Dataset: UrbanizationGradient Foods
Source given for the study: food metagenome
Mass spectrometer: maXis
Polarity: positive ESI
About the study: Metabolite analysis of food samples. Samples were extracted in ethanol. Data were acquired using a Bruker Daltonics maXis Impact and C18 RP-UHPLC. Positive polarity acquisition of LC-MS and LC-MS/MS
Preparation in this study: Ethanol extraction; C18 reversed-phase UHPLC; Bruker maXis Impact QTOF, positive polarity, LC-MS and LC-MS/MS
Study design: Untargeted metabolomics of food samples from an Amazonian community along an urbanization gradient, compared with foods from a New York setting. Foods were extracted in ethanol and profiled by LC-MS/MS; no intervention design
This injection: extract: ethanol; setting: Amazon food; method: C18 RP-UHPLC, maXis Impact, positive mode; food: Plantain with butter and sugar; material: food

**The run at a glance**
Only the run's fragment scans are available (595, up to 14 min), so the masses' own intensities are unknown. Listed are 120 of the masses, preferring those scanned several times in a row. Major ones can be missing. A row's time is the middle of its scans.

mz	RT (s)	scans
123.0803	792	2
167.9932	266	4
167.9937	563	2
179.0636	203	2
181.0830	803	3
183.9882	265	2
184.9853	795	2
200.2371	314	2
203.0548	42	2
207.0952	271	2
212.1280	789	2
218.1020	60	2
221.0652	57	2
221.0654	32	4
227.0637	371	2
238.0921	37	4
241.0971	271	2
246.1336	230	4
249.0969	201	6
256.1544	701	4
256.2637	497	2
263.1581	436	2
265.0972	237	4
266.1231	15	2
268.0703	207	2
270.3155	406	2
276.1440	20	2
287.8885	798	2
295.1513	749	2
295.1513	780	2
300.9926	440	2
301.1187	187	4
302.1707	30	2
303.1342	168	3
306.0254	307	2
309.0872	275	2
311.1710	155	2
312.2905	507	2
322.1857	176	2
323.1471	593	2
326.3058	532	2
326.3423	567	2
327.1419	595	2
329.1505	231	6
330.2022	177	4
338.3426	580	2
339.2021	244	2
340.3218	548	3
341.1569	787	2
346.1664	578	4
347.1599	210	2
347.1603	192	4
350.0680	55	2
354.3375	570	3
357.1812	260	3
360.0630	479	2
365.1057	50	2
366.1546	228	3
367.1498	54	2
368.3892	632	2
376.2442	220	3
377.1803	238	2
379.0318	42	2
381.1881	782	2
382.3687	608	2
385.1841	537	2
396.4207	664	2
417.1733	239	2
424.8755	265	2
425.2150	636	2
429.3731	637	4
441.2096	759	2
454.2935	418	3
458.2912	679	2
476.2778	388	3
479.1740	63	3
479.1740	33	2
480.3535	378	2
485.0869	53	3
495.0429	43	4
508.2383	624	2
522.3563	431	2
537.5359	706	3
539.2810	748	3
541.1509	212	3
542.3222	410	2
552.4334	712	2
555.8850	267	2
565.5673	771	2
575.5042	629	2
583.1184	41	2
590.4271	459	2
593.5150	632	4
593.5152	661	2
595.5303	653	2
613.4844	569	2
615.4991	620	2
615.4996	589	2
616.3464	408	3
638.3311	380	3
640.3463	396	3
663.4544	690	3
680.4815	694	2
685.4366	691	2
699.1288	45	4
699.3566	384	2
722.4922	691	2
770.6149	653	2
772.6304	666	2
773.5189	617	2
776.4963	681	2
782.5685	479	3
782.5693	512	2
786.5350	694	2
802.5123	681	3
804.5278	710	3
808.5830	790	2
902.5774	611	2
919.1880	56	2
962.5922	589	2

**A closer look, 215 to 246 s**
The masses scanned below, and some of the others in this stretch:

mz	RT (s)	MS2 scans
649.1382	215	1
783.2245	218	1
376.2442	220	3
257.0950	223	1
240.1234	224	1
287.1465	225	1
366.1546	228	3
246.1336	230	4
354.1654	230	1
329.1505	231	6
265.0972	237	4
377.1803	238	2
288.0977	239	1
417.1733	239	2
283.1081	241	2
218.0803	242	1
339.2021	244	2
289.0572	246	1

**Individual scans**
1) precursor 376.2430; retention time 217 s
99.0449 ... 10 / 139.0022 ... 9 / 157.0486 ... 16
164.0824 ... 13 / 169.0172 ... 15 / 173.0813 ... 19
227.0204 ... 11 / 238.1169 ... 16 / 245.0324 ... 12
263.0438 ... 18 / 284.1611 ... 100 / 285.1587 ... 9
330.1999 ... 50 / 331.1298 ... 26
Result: Precursor loses C2H6O to 330.1999. Fragments with one fitting formula: 99.0449 C5H7O2+. No confident formula. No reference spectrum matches.

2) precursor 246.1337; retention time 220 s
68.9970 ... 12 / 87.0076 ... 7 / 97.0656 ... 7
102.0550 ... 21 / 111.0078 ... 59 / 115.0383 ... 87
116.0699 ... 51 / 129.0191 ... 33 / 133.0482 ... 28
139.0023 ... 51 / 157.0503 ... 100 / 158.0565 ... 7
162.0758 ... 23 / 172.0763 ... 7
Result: C11H20NO5+; most likely C11H19NO5 as [M+H]+. No structure assigned. Confidence 0.85. Likely class: Carboxylic acids and derivatives. This scan alone may not settle the call.
Peak formulas, by exact mass: 68.9970 C3HO2+; 87.0076 C3H3O3+; 97.0656 C6H9O+; 102.0550 C4H8NO2+; 111.0078 C5H3O3+; 115.0383 C5H7O3+; 116.0699 C5H10NO2+; 129.0191 C5H5O4+; 157.0503 C7H9O4+ (C4H11NO lost); 162.0758 C6H12NO4+ (C5H8O lost)

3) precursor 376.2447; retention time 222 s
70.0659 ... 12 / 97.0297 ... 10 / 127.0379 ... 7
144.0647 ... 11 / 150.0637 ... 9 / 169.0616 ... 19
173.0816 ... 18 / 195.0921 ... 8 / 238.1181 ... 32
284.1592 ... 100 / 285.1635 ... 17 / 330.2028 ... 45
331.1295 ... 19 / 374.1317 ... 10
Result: Precursor loses C2H6O to 330.2028. Fragments with one fitting formula: 144.0647 C6H10NO3+, 70.0659 C4H8N+. No confident formula. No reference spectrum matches.

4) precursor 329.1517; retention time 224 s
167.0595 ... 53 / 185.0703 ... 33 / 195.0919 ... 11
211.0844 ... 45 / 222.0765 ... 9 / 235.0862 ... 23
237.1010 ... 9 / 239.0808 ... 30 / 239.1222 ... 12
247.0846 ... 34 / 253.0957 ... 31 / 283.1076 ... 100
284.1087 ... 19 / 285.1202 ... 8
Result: C18H21N2O4+; most likely C18H20N2O4 as [M+H]+. No structure assigned. Confidence 0.95. Likely class: Harmala alkaloids.
Candidates for C18H20N2O4 [M+H]+, with the chance of each: CCOC(CC(=O)c1nccc2c1[nH]c1ccccc12)C(O)CO (in silico): 0.12; something else: 0.88
Peak formulas, by exact mass: 167.0595 C11H7N2+; 185.0703 C11H9N2O+; 195.0919 C13H11N2+; 211.0844 C10H13NO4+•; 222.0765 C11H12NO4+; 235.0862 C15H11N2O+; 237.1010 C15H13N2O+ (C3H8O3 lost); 239.0808 C14H11N2O2+ (C4H10O2 lost); 247.0846 C13H13NO4+•; 253.0957 C15H13N2O2+ (C3H8O2 lost); 283.1076 C16H15N2O3+ (C2H6O lost)

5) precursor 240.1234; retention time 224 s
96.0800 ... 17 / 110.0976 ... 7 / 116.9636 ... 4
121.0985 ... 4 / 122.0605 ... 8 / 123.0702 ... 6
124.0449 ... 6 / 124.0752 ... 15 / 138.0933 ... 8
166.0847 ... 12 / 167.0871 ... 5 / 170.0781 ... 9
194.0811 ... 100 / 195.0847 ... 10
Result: C12H18NO4+; most likely C12H17NO4 as [M+H]+. No structure assigned. Confidence 0.76.
Candidates for C12H17NO4 [M+H]+, with the chance of each: CCOC(=O)c1[nH]c(C)c(C(=O)OCC)c1C: 0.29; something else: 0.71
Peak formulas, by exact mass: 96.0800 C6H10N+; 122.0605 C7H8NO+; 124.0752 C7H10NO+; 194.0811 C10H12NO3+ (C2H6O lost)

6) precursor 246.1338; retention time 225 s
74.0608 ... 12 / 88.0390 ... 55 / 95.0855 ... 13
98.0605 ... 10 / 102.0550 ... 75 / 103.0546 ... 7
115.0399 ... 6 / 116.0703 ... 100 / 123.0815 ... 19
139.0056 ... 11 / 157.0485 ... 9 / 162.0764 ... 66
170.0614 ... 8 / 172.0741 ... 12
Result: C11H20NO5+; most likely C11H19NO5 as [M+H]+. No structure assigned. Confidence 0.92. Likely class: Carboxylic acids and derivatives.
Peak formulas, by exact mass: 74.0608 C3H8NO+; 88.0390 C3H6NO2+; 95.0855 C7H11+; 98.0605 C5H8NO+; 102.0550 C4H8NO2+; 103.0546 C8H7+; 115.0399 C5H7O3+; 116.0703 C5H10NO2+; 123.0815 C8H11O+; 162.0764 C6H12NO4+ (C5H8O lost)

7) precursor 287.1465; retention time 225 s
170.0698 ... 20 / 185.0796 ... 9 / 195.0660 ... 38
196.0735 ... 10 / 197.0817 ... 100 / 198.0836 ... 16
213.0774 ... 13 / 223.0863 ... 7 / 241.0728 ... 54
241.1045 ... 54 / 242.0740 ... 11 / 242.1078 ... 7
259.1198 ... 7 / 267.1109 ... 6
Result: Tentative composition C12H24NaO6+.

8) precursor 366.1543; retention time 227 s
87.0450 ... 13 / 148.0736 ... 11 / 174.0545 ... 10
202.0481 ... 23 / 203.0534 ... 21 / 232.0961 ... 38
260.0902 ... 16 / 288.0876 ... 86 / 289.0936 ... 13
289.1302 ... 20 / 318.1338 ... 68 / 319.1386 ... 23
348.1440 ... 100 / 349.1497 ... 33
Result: Tentative composition C18H24NO7+. Confidence 0.59.
Candidates for C18H23NO7 [M+H]+, with the chance of each: COc1cc2c(OC)c(CC(O)C(C)(C)O)c(=O)n(C)c2c2c1OCO2: 0.12; something else: 0.88
Peak formulas, by exact mass: 87.0450 C4H7O2+; 174.0545 C10H8NO2+; 202.0481 C8H10O6+•; 232.0961 C13H14NO3+; 260.0902 C11H16O7+•; 288.0876 C15H14NO5+; 289.1302 C16H19NO4+•; 318.1338 C17H20NO5+ (CH4O2 lost); 348.1440 C18H22NO6+ (H2O lost)

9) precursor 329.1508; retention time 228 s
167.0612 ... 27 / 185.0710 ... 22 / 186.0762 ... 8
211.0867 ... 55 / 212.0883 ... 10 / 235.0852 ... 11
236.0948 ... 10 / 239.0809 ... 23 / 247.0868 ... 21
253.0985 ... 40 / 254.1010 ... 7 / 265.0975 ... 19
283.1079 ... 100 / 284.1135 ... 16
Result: C18H21N2O4+; most likely C18H20N2O4 as [M+H]+. No structure assigned. Confidence 0.97. Likely class: Harmala alkaloids.
Candidates for C18H20N2O4 [M+H]+, with the chance of each: CCOC(CC(=O)c1nccc2c1[nH]c1ccccc12)C(O)CO (in silico): 0.12; something else: 0.88
Peak formulas, by exact mass: 167.0612 C11H7N2+; 185.0710 C11H9N2O+; 211.0867 C13H11N2O+; 235.0852 C12H13NO4+•; 236.0948 C15H12N2O+•; 239.0809 C14H11N2O2+ (C4H10O2 lost); 247.0868 C16H11N2O+; 253.0985 C15H13N2O2+ (C3H8O2 lost); 265.0975 C16H13N2O2+; 283.1079 C16H15N2O3+ (C2H6O lost)

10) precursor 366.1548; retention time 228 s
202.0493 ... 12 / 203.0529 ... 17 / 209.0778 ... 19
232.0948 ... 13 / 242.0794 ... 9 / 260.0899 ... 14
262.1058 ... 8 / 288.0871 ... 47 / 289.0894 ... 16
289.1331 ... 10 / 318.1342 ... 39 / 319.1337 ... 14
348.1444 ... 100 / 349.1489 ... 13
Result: Tentative composition C18H24NO7+. Confidence 0.59.
Candidates for C18H23NO7 [M+H]+, with the chance of each: COc1cc2c(OC)c(CC(O)C(C)(C)O)c(=O)n(C)c2c2c1OCO2: 0.11; something else: 0.89
Peak formulas, by exact mass: 202.0493 C11H8NO3+; 260.0899 C11H16O7+•; 288.0871 C15H14NO5+; 318.1342 C17H20NO5+ (CH4O2 lost); 348.1444 C18H22NO6+ (H2O lost)

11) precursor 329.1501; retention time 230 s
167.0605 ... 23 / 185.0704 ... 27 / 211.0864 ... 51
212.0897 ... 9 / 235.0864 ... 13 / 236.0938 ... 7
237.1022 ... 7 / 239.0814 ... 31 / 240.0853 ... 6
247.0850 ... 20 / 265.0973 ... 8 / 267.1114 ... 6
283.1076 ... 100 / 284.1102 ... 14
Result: C18H21N2O4+; most likely C18H20N2O4 as [M+H]+. No structure assigned. Confidence 0.98. Likely class: Harmala alkaloids.
Candidates for C18H20N2O4 [M+H]+, with the chance of each: CCOC(CC(=O)c1nccc2c1[nH]c1ccccc12)C(O)CO (in silico): 0.12; something else: 0.88
Peak formulas, by exact mass: 167.0605 C11H7N2+; 185.0704 C11H9N2O+; 211.0864 C13H11N2O+; 235.0864 C15H11N2O+; 237.1022 C15H13N2O+ (C3H8O3 lost); 239.0814 C14H11N2O2+ (C4H10O2 lost); 247.0850 C13H13NO4+•; 265.0973 C16H13N2O2+; 267.1114 C16H15N2O2+ (C2H6O2 lost); 283.1076 C16H15N2O3+ (C2H6O lost)

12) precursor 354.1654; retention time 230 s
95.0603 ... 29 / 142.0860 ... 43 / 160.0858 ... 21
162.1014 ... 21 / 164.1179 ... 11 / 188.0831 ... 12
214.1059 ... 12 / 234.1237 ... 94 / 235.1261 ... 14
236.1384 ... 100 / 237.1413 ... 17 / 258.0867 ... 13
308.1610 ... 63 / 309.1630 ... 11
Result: Precursor loses CH2O2 to 308.1610. Fragments with one fitting formula: 164.1179 C9H14N3+, 95.0603 C5H7N2+. No confident formula. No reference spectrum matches.

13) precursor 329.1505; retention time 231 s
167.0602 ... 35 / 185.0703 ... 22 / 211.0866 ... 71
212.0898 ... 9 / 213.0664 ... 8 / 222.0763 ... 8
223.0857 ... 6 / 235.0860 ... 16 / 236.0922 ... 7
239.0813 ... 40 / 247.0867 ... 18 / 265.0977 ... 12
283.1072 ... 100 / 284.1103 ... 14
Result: C18H21N2O4+; most likely C18H20N2O4 as [M+H]+. No structure assigned. Confidence 1.00. Likely class: Harmala alkaloids.
Candidates for C18H20N2O4 [M+H]+, with the chance of each: CCOC(CC(=O)c1nccc2c1[nH]c1ccccc12)C(O)CO (in silico): 0.12; something else: 0.88
Peak formulas, by exact mass: 167.0602 C11H7N2+; 185.0703 C11H9N2O+; 211.0866 C13H11N2O+; 213.0664 C12H9N2O2+; 222.0763 C11H12NO4+; 223.0857 C14H11N2O+; 235.0860 C15H11N2O+; 239.0813 C14H11N2O2+ (C4H10O2 lost); 247.0867 C16H11N2O+; 265.0977 C16H13N2O2+; 283.1072 C16H15N2O3+ (C2H6O lost)

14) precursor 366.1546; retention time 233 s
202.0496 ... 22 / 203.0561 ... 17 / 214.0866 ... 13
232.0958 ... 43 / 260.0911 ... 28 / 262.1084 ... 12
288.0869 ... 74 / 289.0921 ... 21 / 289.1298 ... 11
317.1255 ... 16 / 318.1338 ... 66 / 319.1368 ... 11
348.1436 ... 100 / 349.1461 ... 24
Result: Tentative composition C18H24NO7+. Confidence 0.59.
Candidates for C18H23NO7 [M+H]+, with the chance of each: COc1cc2c(OC)c(CC(O)C(C)(C)O)c(=O)n(C)c2c2c1OCO2: 0.12; something else: 0.88
Peak formulas, by exact mass: 202.0496 C11H8NO3+; 203.0561 C8H11O6+; 214.0866 C13H12NO2+; 232.0958 C13H14NO3+; 260.0911 C14H14NO4+; 262.1084 C14H16NO4+; 288.0869 C15H14NO5+; 289.1298 C13H21O7+ (C5H3N lost); 317.1255 C17H19NO5+•; 318.1338 C17H20NO5+ (CH4O2 lost); 348.1436 C18H22NO6+ (H2O lost)

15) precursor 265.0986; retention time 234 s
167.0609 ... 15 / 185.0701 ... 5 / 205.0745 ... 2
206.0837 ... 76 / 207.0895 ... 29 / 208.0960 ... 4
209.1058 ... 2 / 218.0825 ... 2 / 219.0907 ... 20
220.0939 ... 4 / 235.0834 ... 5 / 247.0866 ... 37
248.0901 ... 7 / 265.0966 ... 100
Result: Likely Perlolyrine, OCc1ccc(-c2nccc3c2[nH]c2ccccc23)o1 (C16H12N2O2, [M+H]+). Confidence 0.73.
Candidates for C16H12N2O2 [M+H]+, with the chance of each: Perlolyrine, OCc1ccc(-c2nccc3c2[nH]c2ccccc23)o1: 0.73; something else: 0.27
Peak formulas, by exact mass: 167.0609 C11H7N2+ (*c1nccc2c1[nH]c1ccccc12); 185.0701 C11H9N2O+ (C5H4O lost); 206.0837 C14H10N2+•; 219.0907 C15H11N2+ (CH2O2 lost); 247.0866 C16H11N2O+ (H2O lost); 265.0966 C16H13N2O2+ (precursor)

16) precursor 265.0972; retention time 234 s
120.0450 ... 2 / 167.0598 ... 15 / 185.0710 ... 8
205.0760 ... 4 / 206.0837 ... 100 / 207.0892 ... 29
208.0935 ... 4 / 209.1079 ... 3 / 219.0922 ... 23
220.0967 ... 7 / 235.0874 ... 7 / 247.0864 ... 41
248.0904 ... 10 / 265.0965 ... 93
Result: Likely Perlolyrine, OCc1ccc(-c2nccc3c2[nH]c2ccccc23)o1 (C16H12N2O2, [M+H]+). Confidence 0.74.
Candidates for C16H12N2O2 [M+H]+, with the chance of each: Perlolyrine, OCc1ccc(-c2nccc3c2[nH]c2ccccc23)o1: 0.74; something else: 0.26
Peak formulas, by exact mass: 167.0598 C11H7N2+ (*c1nccc2c1[nH]c1ccccc12); 185.0710 C11H9N2O+ (C5H4O lost); 206.0837 C14H10N2+•; 219.0922 C15H11N2+ (CH2O2 lost); 235.0874 C15H11N2O+ (CH2O lost); 247.0864 C16H11N2O+ (H2O lost); 265.0965 C16H13N2O2+ (precursor)

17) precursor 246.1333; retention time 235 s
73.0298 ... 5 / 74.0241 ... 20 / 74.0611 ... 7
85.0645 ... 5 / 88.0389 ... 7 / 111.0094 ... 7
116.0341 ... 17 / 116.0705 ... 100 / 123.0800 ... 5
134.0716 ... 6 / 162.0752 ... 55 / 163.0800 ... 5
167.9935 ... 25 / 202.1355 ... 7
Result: C11H20NO5+; most likely C11H19NO5 as [M+H]+. No structure assigned. Confidence 0.93.
Peak formulas, by exact mass: 74.0241 C2H4NO2+; 85.0645 C5H9O+; 88.0389 C3H6NO2+; 116.0341 C4H6NO3+; 116.0705 C5H10NO2+; 123.0800 C8H11O+; 162.0752 C6H12NO4+ (C5H8O lost)

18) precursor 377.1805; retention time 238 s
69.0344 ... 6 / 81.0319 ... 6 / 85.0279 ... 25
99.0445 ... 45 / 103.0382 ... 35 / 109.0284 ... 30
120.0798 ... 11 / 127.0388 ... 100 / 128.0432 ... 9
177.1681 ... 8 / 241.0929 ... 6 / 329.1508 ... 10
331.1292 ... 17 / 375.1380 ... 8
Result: Fragments with one fitting formula: 103.0382 C4H7O3+, 99.0445 C5H7O2+, 85.0279 C4H5O2+, 69.0344 C4H5O+. No confident formula. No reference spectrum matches.

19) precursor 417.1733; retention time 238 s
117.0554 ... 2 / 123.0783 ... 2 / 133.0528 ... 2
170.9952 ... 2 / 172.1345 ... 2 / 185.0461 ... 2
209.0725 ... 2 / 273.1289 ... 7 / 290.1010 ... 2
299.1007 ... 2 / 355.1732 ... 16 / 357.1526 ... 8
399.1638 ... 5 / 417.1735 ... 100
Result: Tentative composition C17H30NaO10+. Confidence 0.56.
Candidates for C17H30O10 [M+Na]+, with the chance of each: CCCC(C)OC1OC(COC(=O)CC(C)(O)CC(=O)O)C(O)C(O)C1O: 0.39; something else: 0.61
Peak formulas, by exact mass: 117.0554 C5H9O3+; 123.0783 C6H12NaO+; 290.1010 C12H18O8+•; 355.1732 C16H28NaO7+ (CH2O3 lost); 357.1526 C15H26NaO8+ (C2H4O2 lost); 399.1638 C17H28NaO9+ (H2O lost); 417.1735 C17H30NaO10+ (precursor)

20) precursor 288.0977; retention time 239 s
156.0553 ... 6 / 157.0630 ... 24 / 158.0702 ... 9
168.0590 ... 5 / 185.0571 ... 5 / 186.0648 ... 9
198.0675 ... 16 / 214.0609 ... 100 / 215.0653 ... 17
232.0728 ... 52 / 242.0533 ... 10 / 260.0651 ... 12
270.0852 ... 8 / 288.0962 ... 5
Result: Precursor loses C2H4 to 260.0651. Tentative formulas, best first: C14H14N3O4+, score 0.79. Top candidate: [M+H]+ of C14H13N3O4. Under C14H14N3O4+: peaks explained: 214.0609 C11H8N3O2+, 156.0553 C9H6N3+. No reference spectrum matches.

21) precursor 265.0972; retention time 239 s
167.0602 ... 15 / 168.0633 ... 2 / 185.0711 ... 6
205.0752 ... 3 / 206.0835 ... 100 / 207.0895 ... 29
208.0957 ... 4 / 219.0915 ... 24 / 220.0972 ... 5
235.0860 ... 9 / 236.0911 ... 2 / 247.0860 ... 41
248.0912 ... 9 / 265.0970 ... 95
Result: Ion formula C16H13N2O2+; adduct and structure open. Confidence 1.00.
Peak formulas, by exact mass: 167.0602 C11H7N2+ (C5H6O2 lost); 185.0711 C11H9N2O+ (C5H4O lost); 206.0835 C14H10N2+•; 219.0915 C15H11N2+ (CH2O2 lost); 235.0860 C15H11N2O+ (CH2O lost); 247.0860 C16H11N2O+ (H2O lost); 265.0970 C16H13N2O2+ (precursor)

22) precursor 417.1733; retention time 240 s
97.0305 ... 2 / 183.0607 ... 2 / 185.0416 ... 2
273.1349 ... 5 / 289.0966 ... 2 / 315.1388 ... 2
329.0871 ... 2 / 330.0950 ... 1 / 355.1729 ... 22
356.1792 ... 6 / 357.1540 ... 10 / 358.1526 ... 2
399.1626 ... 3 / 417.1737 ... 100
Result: Tentatively CCCC(C)OC1OC(COC(=O)CC(C)(O)CC(=O)O)C(O)C(O)C1O or a related isomer (C17H30O10, [M+Na]+). Confidence 0.70.
Peak formulas, by exact mass: 185.0416 C6H10NaO5+; 273.1349 C13H21O6+; 355.1729 C16H28NaO7+ (CH2O3 lost); 399.1626 C17H28NaO9+ (H2O lost); 417.1737 C17H30NaO10+ (precursor)

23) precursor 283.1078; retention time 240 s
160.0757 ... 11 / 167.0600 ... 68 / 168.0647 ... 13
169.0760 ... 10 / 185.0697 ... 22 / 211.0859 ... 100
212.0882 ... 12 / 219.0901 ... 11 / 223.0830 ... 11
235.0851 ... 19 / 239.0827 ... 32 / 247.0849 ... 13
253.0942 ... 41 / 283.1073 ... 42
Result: C16H15N2O3+; most likely C16H14N2O3 as [M+H]+. No structure assigned. Confidence 0.84. Likely class: Harmala alkaloids.
Peak formulas, by exact mass: 160.0757 C10H10NO+; 167.0600 C11H7N2+; 169.0760 C11H9N2+; 211.0859 C13H11N2O+ (C3H4O2 lost); 219.0901 C12H13NO3+•; 239.0827 C14H11N2O2+ (C2H4O lost); 283.1073 C16H15N2O3+ (precursor)

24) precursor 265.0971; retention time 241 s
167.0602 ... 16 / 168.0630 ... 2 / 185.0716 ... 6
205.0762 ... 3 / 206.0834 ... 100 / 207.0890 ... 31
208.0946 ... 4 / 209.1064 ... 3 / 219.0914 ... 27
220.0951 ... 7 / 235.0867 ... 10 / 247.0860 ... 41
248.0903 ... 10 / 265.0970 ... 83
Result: Elutes with scan 23, and together they fit one molecule, C16H14N2O3, as [M+H]+ there and [M+H-H2O]+ here. Going by this scan only: Likely Perlolyrine, OCc1ccc(-c2nccc3c2[nH]c2ccccc23)o1 (C16H12N2O2, [M+H]+). Confidence 0.74.
Candidates for C16H12N2O2 [M+H]+, with the chance of each: Perlolyrine, OCc1ccc(-c2nccc3c2[nH]c2ccccc23)o1: 0.74; something else: 0.26
Peak formulas, by exact mass: 167.0602 C11H7N2+ (*c1nccc2c1[nH]c1ccccc12); 185.0716 C11H9N2O+ (C5H4O lost); 206.0834 C14H10N2+•; 219.0914 C15H11N2+ (CH2O2 lost); 235.0867 C15H11N2O+ (CH2O lost); 247.0860 C16H11N2O+ (H2O lost); 265.0970 C16H13N2O2+ (precursor)

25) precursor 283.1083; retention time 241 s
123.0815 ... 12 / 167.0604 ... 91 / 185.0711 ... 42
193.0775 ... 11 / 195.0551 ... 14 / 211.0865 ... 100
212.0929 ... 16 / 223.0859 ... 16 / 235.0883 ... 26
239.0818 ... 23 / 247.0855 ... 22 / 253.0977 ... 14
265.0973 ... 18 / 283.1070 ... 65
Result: Ion formula C16H15N2O3+; adduct and structure open. Confidence 0.99. Likely class: Harmala alkaloids.
Peak formulas, by exact mass: 167.0604 C11H7N2+; 185.0711 C11H9N2O+ (C5H6O2 lost); 195.0551 C12H7N2O+ (C4H8O2 lost); 211.0865 C13H11N2O+ (C3H4O2 lost); 223.0859 C14H11N2O+ (C2H4O2 lost); 239.0818 C14H11N2O2+ (C2H4O lost); 247.0855 C16H11N2O+ (2 H2O lost); 253.0977 C15H13N2O2+ (CH2O lost); 265.0973 C16H13N2O2+ (H2O lost); 283.1070 C16H15N2O3+ (precursor)

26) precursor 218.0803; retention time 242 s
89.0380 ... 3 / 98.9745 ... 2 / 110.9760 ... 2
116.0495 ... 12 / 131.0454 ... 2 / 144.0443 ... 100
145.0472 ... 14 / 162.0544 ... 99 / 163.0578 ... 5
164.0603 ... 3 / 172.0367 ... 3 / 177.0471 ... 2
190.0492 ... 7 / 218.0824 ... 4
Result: Tentative formulas, best first: C12H12NO3+, score 0.60. Top candidate: [M+H]+ of C12H11NO3. Under C12H12NO3+: fragment formulas: 190.0492 C10H8NO3+, 162.0544 C9H8NO2+, 144.0443 C9H6NO+, 116.0495 C8H6N+. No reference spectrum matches.

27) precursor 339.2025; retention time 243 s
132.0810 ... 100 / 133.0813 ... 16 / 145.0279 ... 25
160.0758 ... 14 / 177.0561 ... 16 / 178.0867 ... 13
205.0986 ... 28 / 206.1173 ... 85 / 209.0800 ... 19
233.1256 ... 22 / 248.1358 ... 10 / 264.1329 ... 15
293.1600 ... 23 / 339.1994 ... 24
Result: Precursor loses C2H6O to 293.1600. Fragments with one fitting formula: 132.0810 C9H10N+. Tentative formulas, best first: C16H27N4O4+, score 0.27. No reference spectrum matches.

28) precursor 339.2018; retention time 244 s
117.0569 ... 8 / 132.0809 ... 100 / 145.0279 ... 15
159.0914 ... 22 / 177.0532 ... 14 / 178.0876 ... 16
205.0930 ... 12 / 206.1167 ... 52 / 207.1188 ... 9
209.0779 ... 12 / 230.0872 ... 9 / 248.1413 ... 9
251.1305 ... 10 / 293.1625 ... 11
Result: Fragments with one fitting formula: 159.0914 C10H11N2+, 132.0809 C9H10N+. No confident formula. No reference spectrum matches.

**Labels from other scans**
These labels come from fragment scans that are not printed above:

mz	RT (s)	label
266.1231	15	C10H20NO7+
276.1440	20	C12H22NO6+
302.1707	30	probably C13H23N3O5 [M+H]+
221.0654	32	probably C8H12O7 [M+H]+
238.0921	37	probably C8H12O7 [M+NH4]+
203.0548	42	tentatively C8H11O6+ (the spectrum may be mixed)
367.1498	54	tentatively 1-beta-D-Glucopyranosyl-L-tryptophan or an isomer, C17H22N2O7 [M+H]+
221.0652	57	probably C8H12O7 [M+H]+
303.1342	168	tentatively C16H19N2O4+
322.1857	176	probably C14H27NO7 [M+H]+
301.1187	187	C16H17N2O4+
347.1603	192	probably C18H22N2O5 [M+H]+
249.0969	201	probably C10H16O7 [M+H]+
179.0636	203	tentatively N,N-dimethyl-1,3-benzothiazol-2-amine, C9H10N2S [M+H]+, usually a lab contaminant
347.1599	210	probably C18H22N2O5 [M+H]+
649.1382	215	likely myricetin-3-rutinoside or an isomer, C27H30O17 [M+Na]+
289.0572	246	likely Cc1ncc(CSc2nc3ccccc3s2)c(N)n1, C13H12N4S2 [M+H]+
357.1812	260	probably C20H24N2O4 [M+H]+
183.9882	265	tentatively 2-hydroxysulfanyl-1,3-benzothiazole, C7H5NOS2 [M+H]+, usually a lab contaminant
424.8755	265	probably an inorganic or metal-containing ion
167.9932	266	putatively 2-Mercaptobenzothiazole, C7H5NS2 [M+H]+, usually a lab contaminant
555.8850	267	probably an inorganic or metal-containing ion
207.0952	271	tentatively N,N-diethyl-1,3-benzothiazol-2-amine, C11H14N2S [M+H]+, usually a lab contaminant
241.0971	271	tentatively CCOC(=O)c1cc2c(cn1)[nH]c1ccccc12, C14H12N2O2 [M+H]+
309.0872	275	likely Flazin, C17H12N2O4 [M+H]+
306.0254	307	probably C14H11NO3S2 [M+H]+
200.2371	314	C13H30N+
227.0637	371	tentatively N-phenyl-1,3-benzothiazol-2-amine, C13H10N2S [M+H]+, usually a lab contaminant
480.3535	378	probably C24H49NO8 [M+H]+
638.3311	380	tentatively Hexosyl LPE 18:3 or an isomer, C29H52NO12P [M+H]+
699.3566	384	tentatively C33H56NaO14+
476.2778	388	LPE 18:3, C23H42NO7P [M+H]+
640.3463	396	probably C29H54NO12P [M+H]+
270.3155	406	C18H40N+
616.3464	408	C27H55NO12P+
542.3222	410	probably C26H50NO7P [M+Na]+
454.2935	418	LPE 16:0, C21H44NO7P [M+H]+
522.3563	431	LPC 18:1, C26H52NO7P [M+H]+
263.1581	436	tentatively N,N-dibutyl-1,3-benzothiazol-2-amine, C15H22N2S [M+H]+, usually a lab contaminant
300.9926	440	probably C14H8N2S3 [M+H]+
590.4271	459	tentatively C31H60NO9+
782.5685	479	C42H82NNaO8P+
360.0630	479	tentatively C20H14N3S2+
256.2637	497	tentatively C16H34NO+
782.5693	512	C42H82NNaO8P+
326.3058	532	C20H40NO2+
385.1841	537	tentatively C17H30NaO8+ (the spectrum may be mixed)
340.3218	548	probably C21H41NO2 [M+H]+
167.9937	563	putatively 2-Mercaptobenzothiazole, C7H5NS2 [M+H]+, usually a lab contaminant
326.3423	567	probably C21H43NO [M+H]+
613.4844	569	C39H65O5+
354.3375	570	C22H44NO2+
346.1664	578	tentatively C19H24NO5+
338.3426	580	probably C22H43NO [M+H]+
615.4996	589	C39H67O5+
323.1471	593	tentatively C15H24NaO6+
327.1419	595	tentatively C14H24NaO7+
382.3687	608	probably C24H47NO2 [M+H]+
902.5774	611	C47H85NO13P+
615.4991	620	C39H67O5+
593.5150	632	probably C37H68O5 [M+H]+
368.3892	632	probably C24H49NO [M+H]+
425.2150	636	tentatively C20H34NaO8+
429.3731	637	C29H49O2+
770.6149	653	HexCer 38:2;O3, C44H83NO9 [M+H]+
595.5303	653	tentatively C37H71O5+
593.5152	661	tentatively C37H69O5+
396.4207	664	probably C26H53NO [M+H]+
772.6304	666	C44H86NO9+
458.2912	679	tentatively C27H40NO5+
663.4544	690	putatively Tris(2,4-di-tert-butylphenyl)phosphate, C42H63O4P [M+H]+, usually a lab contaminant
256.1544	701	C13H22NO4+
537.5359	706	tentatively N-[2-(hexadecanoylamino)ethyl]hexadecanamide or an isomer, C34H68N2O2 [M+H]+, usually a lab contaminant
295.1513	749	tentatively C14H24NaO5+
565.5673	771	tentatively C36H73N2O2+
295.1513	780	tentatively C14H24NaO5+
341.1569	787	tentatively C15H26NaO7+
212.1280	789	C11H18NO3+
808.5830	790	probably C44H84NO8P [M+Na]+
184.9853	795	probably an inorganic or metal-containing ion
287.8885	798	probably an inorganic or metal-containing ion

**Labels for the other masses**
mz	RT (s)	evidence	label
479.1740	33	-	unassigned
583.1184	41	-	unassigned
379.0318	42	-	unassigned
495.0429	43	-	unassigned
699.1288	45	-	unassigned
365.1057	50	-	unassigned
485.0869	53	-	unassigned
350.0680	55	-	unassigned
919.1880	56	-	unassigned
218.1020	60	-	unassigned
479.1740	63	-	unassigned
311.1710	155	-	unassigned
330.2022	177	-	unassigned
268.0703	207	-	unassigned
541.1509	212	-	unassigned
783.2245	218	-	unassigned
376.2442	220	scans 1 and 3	unassigned
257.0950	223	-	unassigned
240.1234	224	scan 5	probably C12H17NO4 [M+H]+
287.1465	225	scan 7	tentatively C12H24NaO6+
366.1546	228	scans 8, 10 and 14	tentatively C18H24NO7+
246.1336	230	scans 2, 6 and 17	probably C11H19NO5 [M+H]+
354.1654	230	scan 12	unassigned
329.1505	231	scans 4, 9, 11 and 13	probably C18H20N2O4 [M+H]+
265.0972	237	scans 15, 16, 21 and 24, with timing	likely Perlolyrine, C16H12N2O2 [M+H]+, though it may just be [M+H-H2O]+ of the molecule that gives 283.1081 (C16H14N2O3)
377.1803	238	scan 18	unassigned
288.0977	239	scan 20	unassigned
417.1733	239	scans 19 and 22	tentatively CCCC(C)OC1OC(COC(=O)CC(C)(O)CC(=O)O)C(O)C(O)C1O or an isomer, C17H30O10 [M+Na]+
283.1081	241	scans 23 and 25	probably C16H14N2O3 [M+H]+
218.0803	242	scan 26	unassigned
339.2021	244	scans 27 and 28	unassigned
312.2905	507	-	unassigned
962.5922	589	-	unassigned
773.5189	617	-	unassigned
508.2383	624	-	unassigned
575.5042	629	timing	probably [M+H-H2O]+ of the molecule that gives 593.5150 (C37H68O5)
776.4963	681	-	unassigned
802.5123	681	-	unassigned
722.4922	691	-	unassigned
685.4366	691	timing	probably [M+Na]+ of the molecule that gives 663.4544 (putatively Tris(2,4-di-tert-butylphenyl)phosphate), usually a lab contaminant
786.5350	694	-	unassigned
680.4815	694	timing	probably [M+NH4]+ of the molecule that gives 663.4544 (putatively Tris(2,4-di-tert-butylphenyl)phosphate), usually a lab contaminant
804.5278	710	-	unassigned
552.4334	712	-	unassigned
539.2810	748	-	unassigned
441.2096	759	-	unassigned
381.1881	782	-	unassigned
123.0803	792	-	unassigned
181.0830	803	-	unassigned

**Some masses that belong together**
- At 632 s, 2 masses probably come from one molecule, C37H68O5: 593.5150 [M+H]+ and 575.5042 [M+H-H2O]+.
- At 690 s, 3 masses probably come from one molecule, putatively Tris(2,4-di-tert-butylphenyl)phosphate (C42H63O4P), usually a lab contaminant: 663.4544 [M+H]+, 685.4366 [M+Na]+ and 680.4815 [M+NH4]+.